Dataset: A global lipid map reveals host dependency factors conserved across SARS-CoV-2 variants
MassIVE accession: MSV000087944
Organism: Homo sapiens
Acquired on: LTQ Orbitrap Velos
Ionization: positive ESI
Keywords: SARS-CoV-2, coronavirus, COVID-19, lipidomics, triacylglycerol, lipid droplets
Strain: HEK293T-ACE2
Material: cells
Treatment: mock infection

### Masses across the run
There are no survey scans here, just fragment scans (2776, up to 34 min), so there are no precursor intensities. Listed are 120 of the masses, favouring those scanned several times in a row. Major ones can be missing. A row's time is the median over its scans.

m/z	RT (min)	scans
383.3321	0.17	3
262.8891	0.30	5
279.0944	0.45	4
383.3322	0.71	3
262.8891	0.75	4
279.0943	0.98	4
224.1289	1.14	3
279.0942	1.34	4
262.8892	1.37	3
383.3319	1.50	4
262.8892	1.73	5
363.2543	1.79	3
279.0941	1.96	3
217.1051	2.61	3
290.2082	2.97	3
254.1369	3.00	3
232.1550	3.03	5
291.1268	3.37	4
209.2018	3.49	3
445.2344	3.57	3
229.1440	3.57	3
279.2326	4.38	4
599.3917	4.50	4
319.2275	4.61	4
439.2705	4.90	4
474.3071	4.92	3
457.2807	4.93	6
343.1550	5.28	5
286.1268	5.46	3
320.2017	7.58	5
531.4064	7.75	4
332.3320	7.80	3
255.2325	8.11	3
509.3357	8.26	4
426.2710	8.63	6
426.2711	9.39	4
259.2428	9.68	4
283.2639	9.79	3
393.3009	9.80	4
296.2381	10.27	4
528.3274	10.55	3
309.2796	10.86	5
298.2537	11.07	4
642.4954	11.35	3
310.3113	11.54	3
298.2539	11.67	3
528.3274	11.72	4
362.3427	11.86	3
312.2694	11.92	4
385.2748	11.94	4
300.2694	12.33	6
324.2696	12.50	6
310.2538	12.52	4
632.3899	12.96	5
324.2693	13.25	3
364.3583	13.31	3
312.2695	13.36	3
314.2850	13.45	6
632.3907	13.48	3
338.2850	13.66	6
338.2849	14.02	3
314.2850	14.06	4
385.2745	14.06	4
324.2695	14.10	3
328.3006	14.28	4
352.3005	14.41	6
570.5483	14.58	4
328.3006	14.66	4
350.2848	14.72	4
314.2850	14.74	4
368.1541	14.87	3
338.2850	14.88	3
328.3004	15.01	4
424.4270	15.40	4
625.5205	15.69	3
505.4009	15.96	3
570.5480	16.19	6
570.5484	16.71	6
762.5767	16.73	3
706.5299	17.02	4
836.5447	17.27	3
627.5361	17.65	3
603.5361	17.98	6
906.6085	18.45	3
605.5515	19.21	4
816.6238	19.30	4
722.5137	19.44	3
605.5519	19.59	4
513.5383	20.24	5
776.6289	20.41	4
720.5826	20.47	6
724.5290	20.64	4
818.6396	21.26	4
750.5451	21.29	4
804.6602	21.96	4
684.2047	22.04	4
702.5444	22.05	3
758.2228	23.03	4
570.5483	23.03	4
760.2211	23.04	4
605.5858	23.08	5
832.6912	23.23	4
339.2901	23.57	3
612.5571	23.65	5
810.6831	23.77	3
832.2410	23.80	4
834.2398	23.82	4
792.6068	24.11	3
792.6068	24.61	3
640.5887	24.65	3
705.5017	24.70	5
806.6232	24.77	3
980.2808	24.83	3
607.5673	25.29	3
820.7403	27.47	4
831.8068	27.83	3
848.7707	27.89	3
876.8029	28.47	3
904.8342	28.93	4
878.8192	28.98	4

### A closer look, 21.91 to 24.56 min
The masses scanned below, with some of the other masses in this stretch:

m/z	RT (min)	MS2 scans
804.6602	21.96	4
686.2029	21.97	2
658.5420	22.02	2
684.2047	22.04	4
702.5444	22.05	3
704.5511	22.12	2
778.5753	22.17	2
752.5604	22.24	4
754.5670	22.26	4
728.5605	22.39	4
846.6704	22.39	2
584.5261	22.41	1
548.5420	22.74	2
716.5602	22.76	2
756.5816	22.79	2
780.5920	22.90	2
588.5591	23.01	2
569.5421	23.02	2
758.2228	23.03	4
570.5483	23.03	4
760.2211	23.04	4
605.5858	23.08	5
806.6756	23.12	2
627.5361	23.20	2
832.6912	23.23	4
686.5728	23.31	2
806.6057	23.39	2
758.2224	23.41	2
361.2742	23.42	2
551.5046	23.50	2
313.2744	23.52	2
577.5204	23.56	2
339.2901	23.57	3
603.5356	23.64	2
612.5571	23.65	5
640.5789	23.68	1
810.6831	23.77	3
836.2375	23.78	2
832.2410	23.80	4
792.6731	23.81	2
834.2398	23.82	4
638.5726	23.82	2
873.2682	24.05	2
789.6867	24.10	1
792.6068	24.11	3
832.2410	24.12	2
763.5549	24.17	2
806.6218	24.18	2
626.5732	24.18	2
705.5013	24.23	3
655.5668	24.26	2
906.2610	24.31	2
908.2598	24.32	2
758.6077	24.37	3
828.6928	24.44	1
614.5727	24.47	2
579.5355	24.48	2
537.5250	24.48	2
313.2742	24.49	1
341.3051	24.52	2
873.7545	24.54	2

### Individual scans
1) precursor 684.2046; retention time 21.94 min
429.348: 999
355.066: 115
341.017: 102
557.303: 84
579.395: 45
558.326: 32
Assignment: Reads as siloxane background ion. This scan alone may not settle the call. Confidence 0.93.

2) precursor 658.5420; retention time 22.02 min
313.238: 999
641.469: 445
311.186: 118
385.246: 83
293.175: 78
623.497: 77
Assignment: Best ion formula, uncertain: C41H72NO5+. Confidence 0.73.
Peak assignments:
  293.175 = C17H25O4+
  311.186 = C17H27O5+
  313.238 = C18H33O4+

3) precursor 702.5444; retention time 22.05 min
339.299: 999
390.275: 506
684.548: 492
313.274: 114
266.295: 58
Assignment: Best ion formula, uncertain: C39H77NO7P+. This scan alone may not settle the call. Some main peaks are unassigned, so the spectrum may be mixed.

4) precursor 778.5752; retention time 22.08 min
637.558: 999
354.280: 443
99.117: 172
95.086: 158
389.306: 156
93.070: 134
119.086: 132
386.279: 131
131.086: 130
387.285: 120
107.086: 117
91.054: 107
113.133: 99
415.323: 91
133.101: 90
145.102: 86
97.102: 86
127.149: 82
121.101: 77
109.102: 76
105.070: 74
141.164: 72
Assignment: Ion C45H81NO7P+, likely [M+H]+ of C45H80NO7P; structure open. Confidence 0.98.
Peak assignments:
  91.054 = C7H7+
  93.070 = C7H9+
  95.086 = C7H11+
  97.102 = C7H13+
  99.117 = C7H15+
  105.070 = C8H9+
  107.086 = C8H11+
  109.102 = C8H13+
  113.133 = C8H17+
  119.086 = C9H11+
  121.101 = C9H13+
  127.149 = C9H19+
  131.086 = C10H11+
  133.101 = C10H13+
  141.164 = C10H21+
  145.102 = C11H13+
  354.280 = C24H36NO+
  389.306 = C25H41O3+
  415.323 = C27H43O3+
  637.558 = C43H73O3+ (loss of C2H8NO4P)

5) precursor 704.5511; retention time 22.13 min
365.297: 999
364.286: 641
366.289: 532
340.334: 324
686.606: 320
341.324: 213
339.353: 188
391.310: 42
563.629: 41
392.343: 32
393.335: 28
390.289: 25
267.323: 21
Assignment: Best ion formula, uncertain: C39H77NO7P+. The selected precursor is its M+2 isotope peak. Confidence 0.88.

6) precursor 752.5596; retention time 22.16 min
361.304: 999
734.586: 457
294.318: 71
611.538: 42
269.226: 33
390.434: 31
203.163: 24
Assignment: Best ion formula, uncertain: C43H79NO7P+. Confidence 0.61.

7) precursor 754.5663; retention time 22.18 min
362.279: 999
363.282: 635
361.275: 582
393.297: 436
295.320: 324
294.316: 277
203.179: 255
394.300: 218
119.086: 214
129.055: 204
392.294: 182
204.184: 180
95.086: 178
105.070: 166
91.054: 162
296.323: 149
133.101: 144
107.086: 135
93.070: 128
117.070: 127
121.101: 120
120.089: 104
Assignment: Low-mass fragments fit 133.101 C10H13+, 129.055 C6H9O3+, 121.101 C9H13+, 119.086 C9H11+, 117.070 C9H9+, 107.086 C8H11+, 105.070 C8H9+, 95.086 C7H11+, 93.070 C7H9+, 91.054 C7H7+. Formula: undetermined. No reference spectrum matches.

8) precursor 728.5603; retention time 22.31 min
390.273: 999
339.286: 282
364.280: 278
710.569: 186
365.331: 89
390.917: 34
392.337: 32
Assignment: Best ion formula, uncertain: C41H79NO7P+. This scan alone may not settle the call. Some main peaks are unassigned, so the spectrum may be mixed.

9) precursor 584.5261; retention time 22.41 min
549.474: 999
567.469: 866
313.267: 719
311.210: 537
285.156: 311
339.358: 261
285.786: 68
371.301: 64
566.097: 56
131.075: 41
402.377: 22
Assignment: Best ion formula, uncertain: C35H70NO5+.

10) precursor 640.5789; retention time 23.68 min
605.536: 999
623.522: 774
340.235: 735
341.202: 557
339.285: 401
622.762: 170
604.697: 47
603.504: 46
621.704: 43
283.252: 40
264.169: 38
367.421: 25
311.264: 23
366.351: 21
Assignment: Best ion formula, uncertain: C39H76NO5+. The selected precursor is its M+2 isotope peak.

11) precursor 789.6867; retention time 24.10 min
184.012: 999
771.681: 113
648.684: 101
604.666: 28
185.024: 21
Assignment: Best ion formula, uncertain: C45H94N2O6P+.

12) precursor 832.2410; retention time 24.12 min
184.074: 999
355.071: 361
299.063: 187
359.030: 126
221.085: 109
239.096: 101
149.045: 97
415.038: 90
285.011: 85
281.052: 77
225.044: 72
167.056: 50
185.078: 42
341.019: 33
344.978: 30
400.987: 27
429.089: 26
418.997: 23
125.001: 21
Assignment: Reads as siloxane background ion. Confidence 0.95.

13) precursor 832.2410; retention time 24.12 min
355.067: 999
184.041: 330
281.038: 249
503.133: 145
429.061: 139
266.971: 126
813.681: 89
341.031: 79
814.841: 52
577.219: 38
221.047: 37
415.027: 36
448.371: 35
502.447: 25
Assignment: Reads as siloxane background ion. This scan alone may not settle the call. Confidence 0.93.

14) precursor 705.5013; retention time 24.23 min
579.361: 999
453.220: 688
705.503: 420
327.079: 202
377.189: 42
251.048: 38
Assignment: Candidate ion formulas, none certain: C45H70O4P+ 0.17. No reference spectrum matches.

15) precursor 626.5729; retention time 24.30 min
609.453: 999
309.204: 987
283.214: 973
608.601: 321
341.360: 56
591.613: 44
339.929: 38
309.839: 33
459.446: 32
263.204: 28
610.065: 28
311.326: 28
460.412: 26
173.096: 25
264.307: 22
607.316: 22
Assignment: Best ion formula, uncertain: C38H76NO5+. This scan alone may not settle the call.

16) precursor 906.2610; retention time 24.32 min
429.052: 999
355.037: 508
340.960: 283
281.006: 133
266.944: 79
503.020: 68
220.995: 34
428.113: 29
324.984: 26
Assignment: Reads as siloxane background ion. This scan alone may not settle the call. Confidence 0.93.

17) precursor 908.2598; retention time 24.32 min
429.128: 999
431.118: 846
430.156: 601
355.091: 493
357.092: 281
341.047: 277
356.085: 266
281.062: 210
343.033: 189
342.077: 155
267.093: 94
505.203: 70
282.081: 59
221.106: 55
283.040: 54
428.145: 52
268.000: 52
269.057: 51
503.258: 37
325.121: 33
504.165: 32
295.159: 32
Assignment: Reads as siloxane background ion. This scan alone may not settle the call. Confidence 0.93.

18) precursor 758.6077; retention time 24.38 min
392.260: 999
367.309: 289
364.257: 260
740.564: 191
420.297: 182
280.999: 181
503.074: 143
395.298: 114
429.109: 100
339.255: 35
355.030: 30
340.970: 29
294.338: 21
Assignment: Best ion formula, uncertain: C43H85NO7P+.

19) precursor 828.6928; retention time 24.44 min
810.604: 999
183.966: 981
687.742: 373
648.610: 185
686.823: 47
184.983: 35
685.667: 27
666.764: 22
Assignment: Best ion formula, uncertain: C48H94NO9+. This scan alone may not settle the call. Some main peaks are unassigned, so the spectrum may be mixed.

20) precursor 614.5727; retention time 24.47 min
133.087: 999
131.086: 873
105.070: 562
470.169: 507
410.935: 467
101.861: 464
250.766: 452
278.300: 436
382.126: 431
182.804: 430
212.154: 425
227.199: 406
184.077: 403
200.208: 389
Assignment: Best ion formula, uncertain: C37H76NO5+.

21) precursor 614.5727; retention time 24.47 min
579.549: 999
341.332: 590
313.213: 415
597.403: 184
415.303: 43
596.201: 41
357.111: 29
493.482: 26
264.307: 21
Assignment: Best ion formula, uncertain: C37H76NO5+. This scan alone may not settle the call. Some main peaks are unassigned, so the spectrum may be mixed.

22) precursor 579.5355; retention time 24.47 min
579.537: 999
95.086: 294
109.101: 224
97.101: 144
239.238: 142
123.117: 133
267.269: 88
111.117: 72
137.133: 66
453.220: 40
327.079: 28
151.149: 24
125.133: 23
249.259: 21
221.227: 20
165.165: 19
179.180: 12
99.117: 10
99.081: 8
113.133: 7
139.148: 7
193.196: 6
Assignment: Best ion formula, uncertain: C37H71O4+.
Peak assignments:
  95.086 = C7H11+
  97.101 = C7H13+
  109.101 = C8H13+
  111.117 = C8H15+
  123.117 = C9H15+
  125.133 = C9H17+
  137.133 = C10H17+
  151.149 = C11H19+
  165.165 = C12H21+
  221.227 = C16H29+
  239.238 = C16H31O+
  249.259 = C18H33+
  267.269 = C18H35O+
  579.537 = C37H71O4+ precursor

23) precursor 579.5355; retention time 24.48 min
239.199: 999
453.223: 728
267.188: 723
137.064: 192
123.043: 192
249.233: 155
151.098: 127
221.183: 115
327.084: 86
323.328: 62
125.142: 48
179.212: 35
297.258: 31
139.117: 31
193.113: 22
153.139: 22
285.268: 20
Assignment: The ion is C37H71O4+. This scan alone may not settle the call. Some main peaks are unassigned, so the spectrum may be mixed.

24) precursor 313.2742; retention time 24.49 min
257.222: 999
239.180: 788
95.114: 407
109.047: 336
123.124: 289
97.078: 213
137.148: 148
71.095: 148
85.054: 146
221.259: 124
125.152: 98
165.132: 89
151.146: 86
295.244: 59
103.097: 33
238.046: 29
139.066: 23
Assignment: The ion is C19H37O3+. This scan alone may not settle the call. Some main peaks are unassigned, so the spectrum may be mixed.

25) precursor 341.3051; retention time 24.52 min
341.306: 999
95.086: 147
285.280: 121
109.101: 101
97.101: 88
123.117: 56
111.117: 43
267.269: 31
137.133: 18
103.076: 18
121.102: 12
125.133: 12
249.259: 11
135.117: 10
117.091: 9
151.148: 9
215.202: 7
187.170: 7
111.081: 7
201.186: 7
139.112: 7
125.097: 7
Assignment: Likely the lipid MG 18:0 (C21H42O4, [M+H-H2O]+). Confidence 0.83.
Peak assignments:
  95.086 = C7H11+
  97.101 = C7H13+
  103.076 = C5H11O2+
  109.101 = C8H13+
  111.081 = C7H11O+
  111.117 = C8H15+
  117.091 = C6H13O2+
  121.102 = C9H13+
  123.117 = C9H15+
  125.097 = C8H13O+
  125.133 = C9H17+
  135.117 = C10H15+
  137.133 = C10H17+
  139.112 = C9H15O+
  151.148 = C11H19+ (loss of C10H22O3)
  187.170 = C11H23O2+ (loss of C10H18O)
  201.186 = C12H25O2+ (loss of C9H16O)
  215.202 = C13H27O2+ (loss of C8H14O)
  249.259 = C18H33+ (loss of C3H8O3)
  267.269 = C18H35O+ (loss of C3H6O2)
  285.280 = C18H37O2+ (loss of C3H4O)
  341.306 = C21H41O3+ precursor

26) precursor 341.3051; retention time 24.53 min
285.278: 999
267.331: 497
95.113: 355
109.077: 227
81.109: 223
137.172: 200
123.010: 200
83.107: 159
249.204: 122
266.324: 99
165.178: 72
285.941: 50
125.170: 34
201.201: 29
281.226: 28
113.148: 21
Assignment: The ion is C21H41O3+. This scan alone may not settle the call. Some main peaks are unassigned, so the spectrum may be mixed.

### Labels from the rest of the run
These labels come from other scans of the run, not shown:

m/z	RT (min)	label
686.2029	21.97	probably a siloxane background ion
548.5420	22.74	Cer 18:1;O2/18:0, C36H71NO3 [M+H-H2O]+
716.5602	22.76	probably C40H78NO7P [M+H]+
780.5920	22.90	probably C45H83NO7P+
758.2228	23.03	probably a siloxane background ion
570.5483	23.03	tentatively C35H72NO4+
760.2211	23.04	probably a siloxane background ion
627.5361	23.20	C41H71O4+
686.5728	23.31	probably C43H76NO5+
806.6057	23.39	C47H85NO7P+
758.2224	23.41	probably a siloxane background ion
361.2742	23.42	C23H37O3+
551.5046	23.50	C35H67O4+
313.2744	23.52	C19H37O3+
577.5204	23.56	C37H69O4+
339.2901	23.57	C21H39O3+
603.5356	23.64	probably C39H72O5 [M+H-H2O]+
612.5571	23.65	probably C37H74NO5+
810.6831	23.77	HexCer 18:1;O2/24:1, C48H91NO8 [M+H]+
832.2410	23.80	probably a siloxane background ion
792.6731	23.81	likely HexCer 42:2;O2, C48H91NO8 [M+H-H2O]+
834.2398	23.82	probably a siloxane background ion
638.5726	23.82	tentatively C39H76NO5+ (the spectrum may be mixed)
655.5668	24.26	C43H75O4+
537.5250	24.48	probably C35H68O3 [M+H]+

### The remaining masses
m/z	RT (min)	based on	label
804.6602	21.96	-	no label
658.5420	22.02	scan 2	tentatively C41H72NO5+
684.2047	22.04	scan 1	probably a siloxane background ion
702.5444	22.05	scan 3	tentatively C39H77NO7P+ (the spectrum may be mixed)
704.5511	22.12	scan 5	perhaps an isotope peak of C39H77NO7P+
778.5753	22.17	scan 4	probably C45H80NO7P [M+H]+
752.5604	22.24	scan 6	tentatively C43H79NO7P+
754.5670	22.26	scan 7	no label
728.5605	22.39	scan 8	tentatively C41H79NO7P+ (the spectrum may be mixed)
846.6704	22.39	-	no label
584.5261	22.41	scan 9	tentatively C35H70NO5+
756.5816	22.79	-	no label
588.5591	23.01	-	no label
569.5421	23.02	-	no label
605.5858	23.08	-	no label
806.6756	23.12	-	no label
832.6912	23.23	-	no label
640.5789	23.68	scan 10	perhaps an isotope peak of C39H76NO5+
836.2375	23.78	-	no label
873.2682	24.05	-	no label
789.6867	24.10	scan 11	tentatively C45H94N2O6P+
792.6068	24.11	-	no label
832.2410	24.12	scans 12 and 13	probably a siloxane background ion
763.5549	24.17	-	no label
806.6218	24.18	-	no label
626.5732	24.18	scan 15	tentatively C38H76NO5+
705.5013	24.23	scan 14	no label
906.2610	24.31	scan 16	probably a siloxane background ion
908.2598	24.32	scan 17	probably a siloxane background ion
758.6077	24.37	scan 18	tentatively C43H85NO7P+
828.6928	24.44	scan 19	tentatively C48H94NO9+ (the spectrum may be mixed)
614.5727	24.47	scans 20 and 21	tentatively C37H76NO5+
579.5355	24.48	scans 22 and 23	tentatively C37H71O4+
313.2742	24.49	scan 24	probably C19H37O3+ (the spectrum may be mixed)
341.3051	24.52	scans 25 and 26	likely MG 18:0, C21H42O4 [M+H-H2O]+
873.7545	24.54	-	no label